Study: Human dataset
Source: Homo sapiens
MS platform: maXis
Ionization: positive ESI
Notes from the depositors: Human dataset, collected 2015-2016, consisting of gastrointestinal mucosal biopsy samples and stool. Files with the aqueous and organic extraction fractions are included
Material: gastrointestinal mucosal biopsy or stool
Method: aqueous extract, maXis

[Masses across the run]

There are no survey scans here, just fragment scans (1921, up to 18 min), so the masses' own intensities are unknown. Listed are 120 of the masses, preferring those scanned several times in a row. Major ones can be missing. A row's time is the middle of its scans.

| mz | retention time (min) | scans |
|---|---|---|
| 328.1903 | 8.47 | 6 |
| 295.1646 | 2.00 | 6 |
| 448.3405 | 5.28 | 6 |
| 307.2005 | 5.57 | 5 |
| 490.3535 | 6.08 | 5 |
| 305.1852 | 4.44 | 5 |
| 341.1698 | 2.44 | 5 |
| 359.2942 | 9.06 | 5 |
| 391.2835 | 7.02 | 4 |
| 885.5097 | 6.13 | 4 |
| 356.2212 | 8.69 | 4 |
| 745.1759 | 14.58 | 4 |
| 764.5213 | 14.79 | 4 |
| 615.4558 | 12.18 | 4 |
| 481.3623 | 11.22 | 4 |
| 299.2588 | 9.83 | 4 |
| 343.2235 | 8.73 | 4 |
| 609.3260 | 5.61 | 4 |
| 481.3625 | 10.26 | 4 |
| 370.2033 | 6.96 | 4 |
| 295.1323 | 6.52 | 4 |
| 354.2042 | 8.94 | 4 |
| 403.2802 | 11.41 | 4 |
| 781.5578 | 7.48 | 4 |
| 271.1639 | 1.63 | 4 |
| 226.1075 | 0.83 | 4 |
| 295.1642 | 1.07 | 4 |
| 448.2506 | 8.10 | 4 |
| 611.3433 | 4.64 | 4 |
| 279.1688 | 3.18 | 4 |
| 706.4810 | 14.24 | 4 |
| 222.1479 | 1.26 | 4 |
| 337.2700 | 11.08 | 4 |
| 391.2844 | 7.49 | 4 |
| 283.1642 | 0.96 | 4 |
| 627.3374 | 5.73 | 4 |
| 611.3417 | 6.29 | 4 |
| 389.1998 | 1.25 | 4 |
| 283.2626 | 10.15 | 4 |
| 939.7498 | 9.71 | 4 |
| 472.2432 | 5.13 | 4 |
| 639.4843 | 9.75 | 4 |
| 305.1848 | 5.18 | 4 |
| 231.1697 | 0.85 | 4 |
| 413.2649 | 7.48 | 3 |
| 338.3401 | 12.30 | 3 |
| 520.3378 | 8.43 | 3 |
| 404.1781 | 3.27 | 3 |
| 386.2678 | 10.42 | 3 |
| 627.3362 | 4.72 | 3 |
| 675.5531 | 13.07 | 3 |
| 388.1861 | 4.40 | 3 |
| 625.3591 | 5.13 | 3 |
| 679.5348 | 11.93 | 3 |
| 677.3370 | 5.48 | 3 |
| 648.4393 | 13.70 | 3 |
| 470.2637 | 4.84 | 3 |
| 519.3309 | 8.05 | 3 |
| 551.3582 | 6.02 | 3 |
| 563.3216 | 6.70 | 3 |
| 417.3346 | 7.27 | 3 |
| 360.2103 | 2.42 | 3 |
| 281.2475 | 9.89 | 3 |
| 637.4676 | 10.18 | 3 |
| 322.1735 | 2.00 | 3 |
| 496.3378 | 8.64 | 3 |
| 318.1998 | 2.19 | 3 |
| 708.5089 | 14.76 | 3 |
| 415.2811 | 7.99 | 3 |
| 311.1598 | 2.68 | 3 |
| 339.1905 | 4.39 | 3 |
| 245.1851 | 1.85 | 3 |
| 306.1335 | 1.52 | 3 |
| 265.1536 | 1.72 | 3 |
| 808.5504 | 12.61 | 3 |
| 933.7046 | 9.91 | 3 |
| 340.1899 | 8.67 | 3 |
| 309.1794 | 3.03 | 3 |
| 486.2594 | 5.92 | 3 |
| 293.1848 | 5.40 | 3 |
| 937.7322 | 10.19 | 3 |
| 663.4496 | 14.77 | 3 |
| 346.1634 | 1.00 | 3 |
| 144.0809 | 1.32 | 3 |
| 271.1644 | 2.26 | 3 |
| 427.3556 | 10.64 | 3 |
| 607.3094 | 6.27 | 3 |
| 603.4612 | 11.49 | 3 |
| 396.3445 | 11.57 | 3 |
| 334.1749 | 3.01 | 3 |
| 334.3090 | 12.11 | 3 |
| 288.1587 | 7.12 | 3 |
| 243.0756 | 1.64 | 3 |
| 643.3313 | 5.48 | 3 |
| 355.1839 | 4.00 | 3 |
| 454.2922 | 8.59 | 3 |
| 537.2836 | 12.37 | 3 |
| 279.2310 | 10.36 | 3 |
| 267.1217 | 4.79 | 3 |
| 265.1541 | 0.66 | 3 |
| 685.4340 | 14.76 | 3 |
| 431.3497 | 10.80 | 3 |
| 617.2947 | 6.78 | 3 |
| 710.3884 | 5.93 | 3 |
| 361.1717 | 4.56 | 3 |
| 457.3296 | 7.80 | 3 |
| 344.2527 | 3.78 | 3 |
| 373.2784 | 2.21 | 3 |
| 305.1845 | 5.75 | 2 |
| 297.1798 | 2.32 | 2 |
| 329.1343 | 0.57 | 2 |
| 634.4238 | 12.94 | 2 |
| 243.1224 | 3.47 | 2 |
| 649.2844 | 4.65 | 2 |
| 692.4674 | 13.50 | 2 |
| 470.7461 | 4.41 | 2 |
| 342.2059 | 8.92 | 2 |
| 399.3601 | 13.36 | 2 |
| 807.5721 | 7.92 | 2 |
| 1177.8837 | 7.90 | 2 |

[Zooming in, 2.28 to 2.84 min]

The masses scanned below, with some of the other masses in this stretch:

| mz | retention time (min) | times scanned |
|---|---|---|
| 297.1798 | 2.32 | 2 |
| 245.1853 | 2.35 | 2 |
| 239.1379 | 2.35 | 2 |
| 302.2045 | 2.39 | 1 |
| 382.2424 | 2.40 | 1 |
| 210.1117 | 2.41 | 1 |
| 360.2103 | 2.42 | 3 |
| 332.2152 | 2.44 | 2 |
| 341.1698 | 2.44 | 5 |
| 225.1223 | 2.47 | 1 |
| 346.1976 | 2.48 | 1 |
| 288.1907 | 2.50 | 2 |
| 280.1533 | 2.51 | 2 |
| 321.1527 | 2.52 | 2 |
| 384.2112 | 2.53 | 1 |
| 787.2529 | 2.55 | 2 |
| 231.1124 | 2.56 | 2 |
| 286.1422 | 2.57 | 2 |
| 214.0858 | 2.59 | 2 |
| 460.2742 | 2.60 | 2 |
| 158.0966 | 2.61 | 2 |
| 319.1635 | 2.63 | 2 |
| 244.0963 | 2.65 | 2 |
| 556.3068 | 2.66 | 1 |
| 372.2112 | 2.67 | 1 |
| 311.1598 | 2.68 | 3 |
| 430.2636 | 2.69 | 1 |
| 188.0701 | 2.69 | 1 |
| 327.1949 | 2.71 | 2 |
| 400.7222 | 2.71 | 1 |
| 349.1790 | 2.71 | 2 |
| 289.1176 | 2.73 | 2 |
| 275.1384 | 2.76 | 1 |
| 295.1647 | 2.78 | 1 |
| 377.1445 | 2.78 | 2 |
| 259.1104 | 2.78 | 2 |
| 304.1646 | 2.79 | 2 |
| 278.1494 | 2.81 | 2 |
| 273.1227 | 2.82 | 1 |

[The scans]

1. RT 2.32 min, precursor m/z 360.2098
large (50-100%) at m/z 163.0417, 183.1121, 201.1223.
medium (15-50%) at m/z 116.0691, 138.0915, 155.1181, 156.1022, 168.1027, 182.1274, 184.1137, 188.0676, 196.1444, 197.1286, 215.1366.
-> Small ions: 156.1022 C8H14NO2+, 155.1181 C8H15N2O+, 138.0915 C8H12NO+.

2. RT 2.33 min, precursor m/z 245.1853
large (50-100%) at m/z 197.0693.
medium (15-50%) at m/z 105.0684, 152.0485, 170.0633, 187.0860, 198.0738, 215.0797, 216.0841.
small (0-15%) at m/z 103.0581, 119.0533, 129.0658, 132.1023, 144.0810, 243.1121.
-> Small ions: 132.1023 C6H14NO2+, 129.0658 C5H9N2O2+.

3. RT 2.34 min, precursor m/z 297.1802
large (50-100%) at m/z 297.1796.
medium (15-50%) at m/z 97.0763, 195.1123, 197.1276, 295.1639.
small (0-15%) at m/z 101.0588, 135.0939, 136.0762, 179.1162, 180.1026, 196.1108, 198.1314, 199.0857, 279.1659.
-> Tentative composition C15H25N2O4+. (p = 0.80).
Annotated peaks: 97.0763 C5H9N2+ | 101.0588 C5H9O2+ (C10H16N2O2 lost) | 136.0762 C8H10NO+ (C7H15NO3 lost) | 180.1026 C10H14NO2+ (C5H11NO2 lost) | 195.1123 C10H15N2O2+ (C5H10O2 lost) | 197.1276 C10H17N2O2+ (C5H8O2 lost) | 199.0857 C12H11N2O+ | 297.1796 precursor

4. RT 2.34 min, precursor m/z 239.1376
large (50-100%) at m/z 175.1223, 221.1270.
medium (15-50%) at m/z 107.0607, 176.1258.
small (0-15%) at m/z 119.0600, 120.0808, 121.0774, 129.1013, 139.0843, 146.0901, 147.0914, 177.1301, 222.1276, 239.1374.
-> Losses from the precursor: H2O to 221.1270, CH2O2 + H2O to 175.1223. Small ions: 147.0914 C9H11N2+, 119.0600 C7H7N2+.

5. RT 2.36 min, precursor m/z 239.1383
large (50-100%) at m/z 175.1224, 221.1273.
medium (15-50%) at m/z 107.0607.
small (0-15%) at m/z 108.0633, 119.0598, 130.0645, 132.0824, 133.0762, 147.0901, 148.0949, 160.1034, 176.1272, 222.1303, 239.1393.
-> The ion is C12H19N2O3+. (p = 1.00).
Annotated peaks: 107.0607 C6H7N2+ (C6H12O3 lost) | 119.0598 C7H7N2+ (C5H12O3 lost) | 133.0762 C8H9N2+ (C4H10O3 lost) | 175.1224 C11H15N2+ (CH2O2 + H2O lost) | 221.1273 C12H17N2O2+ (H2O lost) | 239.1393 precursor

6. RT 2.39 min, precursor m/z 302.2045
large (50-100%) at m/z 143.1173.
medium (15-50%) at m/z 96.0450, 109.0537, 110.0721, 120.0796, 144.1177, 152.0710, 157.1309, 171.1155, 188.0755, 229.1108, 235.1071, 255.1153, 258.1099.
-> Small ions: 96.0450 C5H6NO+.

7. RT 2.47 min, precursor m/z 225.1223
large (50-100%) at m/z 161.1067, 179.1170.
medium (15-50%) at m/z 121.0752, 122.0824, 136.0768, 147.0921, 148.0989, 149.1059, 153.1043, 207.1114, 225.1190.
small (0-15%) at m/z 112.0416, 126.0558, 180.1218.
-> Likely formula C11H16N2O3 ([M+H]+, ion C11H17N2O3+). (p = 0.82).
Annotated peaks: 121.0752 C7H9N2+ (C4H8O3 lost) | 126.0558 C6H8NO2+ (C5H9NO lost) | 147.0921 C9H11N2+ (C2H6O3 lost) | 148.0989 C9H12N2+• | 161.1067 C10H13N2+ (CH2O2 + H2O lost) | 179.1170 C10H15N2O+ (CH2O2 lost)

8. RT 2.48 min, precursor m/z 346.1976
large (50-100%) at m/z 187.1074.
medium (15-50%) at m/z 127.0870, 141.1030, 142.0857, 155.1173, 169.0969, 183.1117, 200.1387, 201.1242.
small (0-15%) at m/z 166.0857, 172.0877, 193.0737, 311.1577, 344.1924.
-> Small ions: 141.1030 C7H13N2O+, 127.0870 C6H11N2O+.

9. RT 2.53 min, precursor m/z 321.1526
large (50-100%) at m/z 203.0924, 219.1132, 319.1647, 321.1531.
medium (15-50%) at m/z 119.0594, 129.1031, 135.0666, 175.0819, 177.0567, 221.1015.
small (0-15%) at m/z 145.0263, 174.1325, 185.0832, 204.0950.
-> Small ions: 129.1031 C6H13N2O+, 119.0594 C7H7N2+.

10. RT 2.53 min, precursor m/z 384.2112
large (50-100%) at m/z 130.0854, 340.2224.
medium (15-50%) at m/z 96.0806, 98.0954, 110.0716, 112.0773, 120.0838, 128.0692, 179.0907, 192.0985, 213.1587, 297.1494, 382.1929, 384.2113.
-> Losses from the precursor: CO2 to 340.2224. Small ions: 96.0806 C6H10N+. Ranked ion formulas (unconfirmed): C18H30N3O6+, score 0.12.

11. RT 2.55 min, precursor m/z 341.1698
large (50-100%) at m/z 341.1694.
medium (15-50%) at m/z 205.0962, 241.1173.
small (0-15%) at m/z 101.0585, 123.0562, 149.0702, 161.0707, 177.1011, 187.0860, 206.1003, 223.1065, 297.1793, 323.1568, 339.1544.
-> Likely formula C16H24N2O6 ([M+H]+, ion C16H25N2O6+). (p = 0.87).
Annotated peaks: 123.0562 C6H7N2O+ | 149.0702 C8H9N2O+ (C8H16O5 lost) | 161.0707 C9H9N2O+ (C7H16O5 lost) | 177.1011 C10H13N2O+ (C6H12O5 lost) | 187.0860 C11H11N2O+ | 205.0962 C11H13N2O2+ (C5H12O4 lost) | 223.1065 C11H15N2O3+ (C5H10O3 lost) | 241.1173 C11H17N2O4+ (C5H8O2 lost) | 297.1793 C15H25N2O4+ (CO2 lost) | 341.1694 precursor

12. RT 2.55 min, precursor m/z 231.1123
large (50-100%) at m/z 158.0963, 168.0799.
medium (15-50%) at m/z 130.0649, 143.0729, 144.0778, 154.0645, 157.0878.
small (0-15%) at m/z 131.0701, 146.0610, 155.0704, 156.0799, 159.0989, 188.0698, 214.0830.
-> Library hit: Tetrahydroharman-3-carboxylic acid; C13H14N2O2; [M+H]+; c1ccc2[nH]c3c(c2c1)CC(C(=O)O)NC3C.
Annotated peaks: 130.0649 C9H8N+ indolylmethyl (quinolinium) | 143.0729 C10H9N+• | 154.0645 C11H8N+ (C2H7NO2 lost) | 156.0799 C11H10N+ (C2H5NO2 lost) | 157.0878 C11H11N+• | 158.0963 C11H12N+ (C2H3NO2 lost) | 168.0799 C12H10N+ (CH5NO2 lost) | 188.0698 C11H10NO2+ (C2H5N lost)

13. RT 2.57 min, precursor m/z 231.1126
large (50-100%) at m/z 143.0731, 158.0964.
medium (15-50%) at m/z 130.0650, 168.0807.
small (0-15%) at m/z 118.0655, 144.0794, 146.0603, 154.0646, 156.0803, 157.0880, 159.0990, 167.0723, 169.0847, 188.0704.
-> C13H14N2O2, seen as [M+H]+. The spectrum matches Tetrahydroharman-3-carboxylic acid, CC1NC(C(=O)O)Cc2c1[nH]c1ccccc21 (MSI level 2).
Annotated peaks: 118.0655 C8H8N+ (C5H7NO2 lost) | 130.0650 C9H8N+ indolylmethyl (quinolinium) | 143.0731 C10H9N+• | 146.0603 C9H8NO+ (C4H7NO lost) | 154.0646 C11H8N+ (C2H7NO2 lost) | 156.0803 C11H10N+ (C2H5NO2 lost) | 157.0880 C11H11N+• | 158.0964 C11H12N+ (C2H3NO2 lost) | 168.0807 C12H10N+ (CH5NO2 lost) | 188.0704 C11H10NO2+ (C2H5N lost)

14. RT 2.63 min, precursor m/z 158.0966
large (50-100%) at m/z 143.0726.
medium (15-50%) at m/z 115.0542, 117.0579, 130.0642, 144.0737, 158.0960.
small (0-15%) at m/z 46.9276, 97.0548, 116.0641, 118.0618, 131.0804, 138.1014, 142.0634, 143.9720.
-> Likely formula C11H11N ([M+H]+, ion C11H12N+). This scan alone may not settle the call. (p = 0.81).
Annotated peaks: 115.0542 C9H7+ (C2H5N lost) | 117.0579 C8H7N+• | 130.0642 C9H8N+ (C2H4 lost) | 143.0726 C10H9N+• | 158.0960 precursor
Structure candidates for C11H11N [M+H]+, most likely first: 2,6-Dimethylquinoline, Cc1ccc2nc(C)ccc2c1: 21% | not listed: 79%

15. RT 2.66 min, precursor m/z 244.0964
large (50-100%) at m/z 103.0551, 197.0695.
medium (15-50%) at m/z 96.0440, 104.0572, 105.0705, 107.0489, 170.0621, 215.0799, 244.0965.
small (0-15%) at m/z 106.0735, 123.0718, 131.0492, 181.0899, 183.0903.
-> Tentative composition C14H14NO3+.

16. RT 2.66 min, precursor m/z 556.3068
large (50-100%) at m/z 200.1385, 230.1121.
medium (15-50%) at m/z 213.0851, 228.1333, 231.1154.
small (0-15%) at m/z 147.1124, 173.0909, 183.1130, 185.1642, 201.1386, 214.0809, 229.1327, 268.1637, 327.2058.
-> Likely formula C24H41N7O8 ([M+H]+, ion C24H42N7O8+). (p = 0.94).
Annotated peaks: 147.1124 C6H15N2O2+ | 183.1130 C9H15N2O2+ | 185.1642 C10H21N2O+ | 200.1385 C9H18N3O2+ | 201.1386 C13H17N2+ | 228.1333 C10H18N3O3+ | 229.1327 C14H17N2O+ | 327.2058 C20H27N2O2+
Structure candidates for C24H41N7O8 [M+H]+, most likely first: CCC(C)C(NC(=O)C(N)CC(N)=O)C(=O)NC(C(=O)N1CCCC1C(=O)NC(CC(N)=O)C(=O)O)C(C)C (in silico): 14% | CC(C)CC(NC(=O)C(N)CC(N)=O)C(=O)NC(C(=O)N1CCCC1C(=O)NC(CC(N)=O)C(=O)O)C(C)C (in silico): 5% | CC(NC(=O)CN)C(=O)NC(C(=O)NC(C(=O)N1CCCC1C(=O)NC(CC(N)=O)C(=O)O)C(C)C)C(C)C: 4% | not listed: 77%

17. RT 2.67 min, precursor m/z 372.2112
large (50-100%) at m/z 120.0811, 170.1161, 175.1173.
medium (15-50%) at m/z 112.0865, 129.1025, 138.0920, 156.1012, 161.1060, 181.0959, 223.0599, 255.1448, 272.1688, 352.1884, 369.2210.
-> Small ions: 138.0920 C8H12NO+, 129.1025 C6H13N2O+, 120.0811 C8H10N+, 112.0865 C5H10N3+.

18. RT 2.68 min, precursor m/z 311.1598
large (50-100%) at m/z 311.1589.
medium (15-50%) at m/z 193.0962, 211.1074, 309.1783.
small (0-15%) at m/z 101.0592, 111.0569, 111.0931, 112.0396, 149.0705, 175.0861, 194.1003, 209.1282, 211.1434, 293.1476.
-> Likely formula C15H22N2O5 ([M+H]+, ion C15H23N2O5+). This scan alone may not settle the call. (p = 0.72).
Annotated peaks: 101.0592 C5H9O2+ | 112.0396 C5H6NO2+ (C10H17NO3 lost) | 149.0705 C8H9N2O+ (C7H14O4 lost) | 175.0861 C10H11N2O+ (C5H12O4 lost) | 193.0962 C10H13N2O2+ (C5H10O3 lost) | 209.1282 C11H17N2O2+ (C4H6O3 lost) | 211.1074 C10H15N2O3+ (C5H8O2 lost) | 211.1434 C11H19N2O2+ (C4H4O3 lost) | 311.1589 precursor

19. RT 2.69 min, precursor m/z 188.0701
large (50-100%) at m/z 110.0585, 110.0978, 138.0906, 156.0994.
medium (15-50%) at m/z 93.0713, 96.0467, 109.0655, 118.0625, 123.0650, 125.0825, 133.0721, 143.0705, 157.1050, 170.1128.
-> Tentative composition C11H10NO2+. This scan alone may not settle the call. Much of the strong signal is not assigned to this ion.

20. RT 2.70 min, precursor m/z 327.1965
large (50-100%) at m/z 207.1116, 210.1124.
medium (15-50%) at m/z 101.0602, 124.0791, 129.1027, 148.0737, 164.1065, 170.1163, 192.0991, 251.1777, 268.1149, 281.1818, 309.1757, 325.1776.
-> Small ions: 129.1027 C6H13N2O+, 101.0602 C5H9O2+.

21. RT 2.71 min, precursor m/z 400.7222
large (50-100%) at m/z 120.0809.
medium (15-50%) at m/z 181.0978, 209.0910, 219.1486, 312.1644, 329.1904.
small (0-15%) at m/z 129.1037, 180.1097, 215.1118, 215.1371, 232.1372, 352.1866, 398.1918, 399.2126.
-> Small ions: 120.0809 C8H10N+.

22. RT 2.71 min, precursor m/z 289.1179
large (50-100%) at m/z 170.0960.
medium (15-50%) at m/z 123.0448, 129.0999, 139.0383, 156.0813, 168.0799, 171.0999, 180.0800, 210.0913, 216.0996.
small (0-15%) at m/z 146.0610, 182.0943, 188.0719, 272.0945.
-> Likely formula C15H16N2O4 ([M+H]+, ion C15H17N2O4+). (p = 0.94).
Annotated peaks: 123.0448 C7H7O2+ (C8H10N2O2 lost) | 139.0383 C7H7O3+ (C8H10N2O lost) | 156.0813 C11H10N+ (C4H7NO4 lost) | 168.0799 C12H10N+ (C3H7NO4 lost) | 170.0960 C12H12N+ (C3H5NO4 lost) | 180.0800 C13H10N+ (C2H7NO4 lost) | 182.0943 C10H14O3+• | 210.0913 C14H12NO+ (CH5NO3 lost)
Structure candidates for C15H16N2O4 [M+H]+, most likely first: O=C(O)CCC1NC(C(=O)O)Cc2c1[nH]c1ccccc21: 49% | O=C(O)CCC1(C(=O)O)NCCc2c1[nH]c1ccccc21: 9% | not listed: 42%

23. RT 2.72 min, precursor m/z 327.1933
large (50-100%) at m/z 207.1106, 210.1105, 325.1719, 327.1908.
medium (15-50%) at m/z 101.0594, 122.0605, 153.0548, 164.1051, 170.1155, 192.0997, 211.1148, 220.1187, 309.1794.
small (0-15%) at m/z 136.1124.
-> Small ions: 153.0548 C8H9O3+, 136.1124 C9H14N+, 122.0605 C7H8NO+.

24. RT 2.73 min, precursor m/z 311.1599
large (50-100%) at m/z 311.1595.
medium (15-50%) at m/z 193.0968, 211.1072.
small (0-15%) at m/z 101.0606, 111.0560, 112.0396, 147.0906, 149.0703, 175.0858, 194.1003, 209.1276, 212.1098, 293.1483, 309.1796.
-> Tentative composition C15H23N2O5+. (p = 0.59).
Annotated peaks: 101.0606 C5H9O2+ | 111.0560 C5H7N2O+ | 112.0396 C5H6NO2+ (C10H17NO3 lost) | 149.0703 C8H9N2O+ (C7H14O4 lost) | 175.0858 C10H11N2O+ (C5H12O4 lost) | 193.0968 C10H13N2O2+ (C5H10O3 lost) | 209.1276 C11H17N2O2+ (C4H6O3 lost) | 211.1072 C10H15N2O3+ (C5H8O2 lost) | 293.1483 C15H21N2O4+ (H2O lost) | 311.1595 precursor

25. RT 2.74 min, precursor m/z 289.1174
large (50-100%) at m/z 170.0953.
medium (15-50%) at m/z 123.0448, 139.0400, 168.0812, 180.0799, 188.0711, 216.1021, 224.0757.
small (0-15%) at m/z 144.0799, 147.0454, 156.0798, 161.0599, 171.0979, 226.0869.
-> Likely formula C15H16N2O4 ([M+H]+, ion C15H17N2O4+). (p = 0.83).
Annotated peaks: 123.0448 C7H7O2+ (C8H10N2O2 lost) | 144.0799 C10H10N+ (C5H7NO4 lost) | 156.0798 C11H10N+ (C4H7NO4 lost) | 161.0599 C10H9O2+ (C5H8N2O2 lost) | 168.0812 C12H10N+ (C3H7NO4 lost) | 180.0799 C13H10N+ (C2H7NO4 lost) | 188.0711 C11H10NO2+ (C4H7NO2 lost) | 216.1021 C13H14NO2+ (C2H3NO2 lost) | 226.0869 C14H12NO2+ (CH5NO2 lost)
Structure candidates for C15H16N2O4 [M+H]+, most likely first: O=C(O)CCC1NC(C(=O)O)Cc2c1[nH]c1ccccc21: 19% | O=C(O)CCC1(C(=O)O)NCCc2c1[nH]c1ccccc21: 4% | not listed: 77%

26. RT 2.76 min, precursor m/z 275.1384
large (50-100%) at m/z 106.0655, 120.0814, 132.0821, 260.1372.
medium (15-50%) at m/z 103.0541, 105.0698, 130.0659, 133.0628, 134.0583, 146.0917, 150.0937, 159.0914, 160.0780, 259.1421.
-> Tentative composition C15H19N2O3+.

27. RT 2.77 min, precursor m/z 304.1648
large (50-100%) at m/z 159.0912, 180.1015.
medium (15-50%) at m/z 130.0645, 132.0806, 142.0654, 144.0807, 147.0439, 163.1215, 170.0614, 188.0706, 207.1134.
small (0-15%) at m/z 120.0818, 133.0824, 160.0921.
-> Likely formula C16H21N3O3 ([M+H]+, ion C16H22N3O3+). (p = 0.82). Class: Carboxylic acids and derivatives.
Annotated peaks: 130.0645 C9H8N+ (C7H14N2O3 lost) | 132.0806 C9H10N+ (C7H12N2O3 lost) | 142.0654 C10H8N+ (C6H14N2O3 lost) | 144.0807 C10H10N+ (C6H12N2O3 lost) | 147.0439 C9H7O2+ (C7H15N3O lost) | 159.0912 C10H11N2+ (C6H11NO3 lost) | 180.1015 C10H14NO2+ (C6H8N2O lost) | 188.0706 C11H10NO2+ (C5H12N2O lost) | 207.1134 C11H15N2O2+ (C5H7NO lost)

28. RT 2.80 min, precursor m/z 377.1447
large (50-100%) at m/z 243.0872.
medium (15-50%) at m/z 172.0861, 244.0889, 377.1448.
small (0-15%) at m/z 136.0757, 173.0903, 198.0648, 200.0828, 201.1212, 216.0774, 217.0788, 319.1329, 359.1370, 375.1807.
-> C17H20N4O6, seen as [M+H]+; assigned to Riboflavin, Cc1cc2nc3c(=O)[nH]c(=O)nc-3n(CC(O)C(O)C(O)CO)c2cc1C. (p = 0.91). Class: Pteridines and derivatives.
Annotated peaks: 136.0757 C8H10NO+ | 172.0861 C10H10N3+ | 216.0774 C11H10N3O2+ (C6H11NO4 lost) | 359.1370 C17H19N4O5+ (H2O lost) | 377.1448 precursor
Structure candidates for C17H20N4O6 [M+H]+, most likely first: Riboflavin, Cc1cc2nc3c(=O)[nH]c(=O)nc-3n(CC(O)C(O)C(O)CO)c2cc1C: 91% | not listed: 9%

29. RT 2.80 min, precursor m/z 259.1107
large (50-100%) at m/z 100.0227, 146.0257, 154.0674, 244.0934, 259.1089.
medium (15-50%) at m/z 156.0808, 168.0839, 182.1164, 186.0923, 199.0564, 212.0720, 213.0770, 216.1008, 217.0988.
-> No annotation.

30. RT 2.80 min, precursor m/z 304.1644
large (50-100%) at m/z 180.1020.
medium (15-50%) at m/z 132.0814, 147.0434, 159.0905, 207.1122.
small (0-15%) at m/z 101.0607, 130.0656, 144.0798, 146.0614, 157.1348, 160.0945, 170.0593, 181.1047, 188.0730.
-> Likely formula C16H21N3O3 ([M+H]+, ion C16H22N3O3+). (p = 0.86).
Annotated peaks: 130.0656 C9H8N+ (C7H14N2O3 lost) | 132.0814 C9H10N+ (C7H12N2O3 lost) | 144.0798 C10H10N+ (C6H12N2O3 lost) | 147.0434 C9H7O2+ (C7H15N3O lost) | 170.0593 C11H8NO+ (C5H14N2O2 lost) | 180.1020 C10H14NO2+ (C6H8N2O lost) | 207.1122 C11H15N2O2+ (C5H7NO lost)
Structure candidates for C16H21N3O3 [M+H]+, most likely first: tryptophylvaline, CC(C)C(NC(=O)C(N)Cc1c[nH]c2ccccc12)C(=O)O: 21% | Val-trp, CC(C)C(N)C(=O)NC(Cc1c[nH]c2ccccc12)C(=O)O: 6% | not listed: 73%

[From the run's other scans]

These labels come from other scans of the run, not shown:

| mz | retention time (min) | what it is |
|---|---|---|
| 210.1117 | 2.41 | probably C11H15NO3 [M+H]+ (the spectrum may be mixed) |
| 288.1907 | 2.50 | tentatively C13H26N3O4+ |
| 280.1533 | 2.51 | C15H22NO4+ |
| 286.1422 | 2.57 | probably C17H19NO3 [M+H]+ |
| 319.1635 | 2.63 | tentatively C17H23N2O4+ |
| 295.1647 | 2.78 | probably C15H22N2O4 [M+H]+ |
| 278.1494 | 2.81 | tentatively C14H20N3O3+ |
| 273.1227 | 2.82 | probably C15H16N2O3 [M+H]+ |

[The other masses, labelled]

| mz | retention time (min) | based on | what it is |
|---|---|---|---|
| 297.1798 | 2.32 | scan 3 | tentatively C15H25N2O4+ |
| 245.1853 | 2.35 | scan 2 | unknown |
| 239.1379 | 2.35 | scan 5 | C12H19N2O3+ |
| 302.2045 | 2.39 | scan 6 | unknown |
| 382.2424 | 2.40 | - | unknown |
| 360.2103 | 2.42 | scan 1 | unknown |
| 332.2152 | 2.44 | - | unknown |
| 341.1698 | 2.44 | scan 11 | probably C16H24N2O6 [M+H]+ |
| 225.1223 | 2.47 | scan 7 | probably C11H16N2O3 [M+H]+ |
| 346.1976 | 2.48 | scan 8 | unknown |
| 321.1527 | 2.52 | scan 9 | unknown |
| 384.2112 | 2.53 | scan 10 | unknown |
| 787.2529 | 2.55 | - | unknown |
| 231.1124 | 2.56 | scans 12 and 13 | putatively Tetrahydroharman-3-carboxylic acid, C13H14N2O2 [M+H]+ |
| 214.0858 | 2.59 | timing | probably [M+H-NH3]+ of the molecule that gives 231.1124 (putatively Tetrahydroharman-3-carboxylic acid) |
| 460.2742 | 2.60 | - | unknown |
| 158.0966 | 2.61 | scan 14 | probably C11H11N [M+H]+ |
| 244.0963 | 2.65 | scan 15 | tentatively C14H14NO3+ |
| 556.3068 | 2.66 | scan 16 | probably C24H41N7O8 [M+H]+ |
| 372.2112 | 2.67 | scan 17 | unknown |
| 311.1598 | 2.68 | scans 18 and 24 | probably C15H22N2O5 [M+H]+ |
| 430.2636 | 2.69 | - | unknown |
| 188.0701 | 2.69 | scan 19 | tentatively C11H10NO2+ (the spectrum may be mixed) |
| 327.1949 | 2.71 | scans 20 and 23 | unknown |
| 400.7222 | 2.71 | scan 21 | unknown |
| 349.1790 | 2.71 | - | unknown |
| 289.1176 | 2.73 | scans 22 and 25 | probably C15H16N2O4 [M+H]+ |
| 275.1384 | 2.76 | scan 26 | tentatively C15H19N2O3+ |
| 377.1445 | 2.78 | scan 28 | Riboflavin, C17H20N4O6 [M+H]+ |
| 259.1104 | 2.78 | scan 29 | unknown |
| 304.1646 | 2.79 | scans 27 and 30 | probably C16H21N3O3 [M+H]+ |

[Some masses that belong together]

- At 2.56 min, 2 masses probably come from one molecule, putatively Tetrahydroharman-3-carboxylic acid (C13H14N2O2): 231.1124 [M+H]+ and 214.0858 [M+H-NH3]+.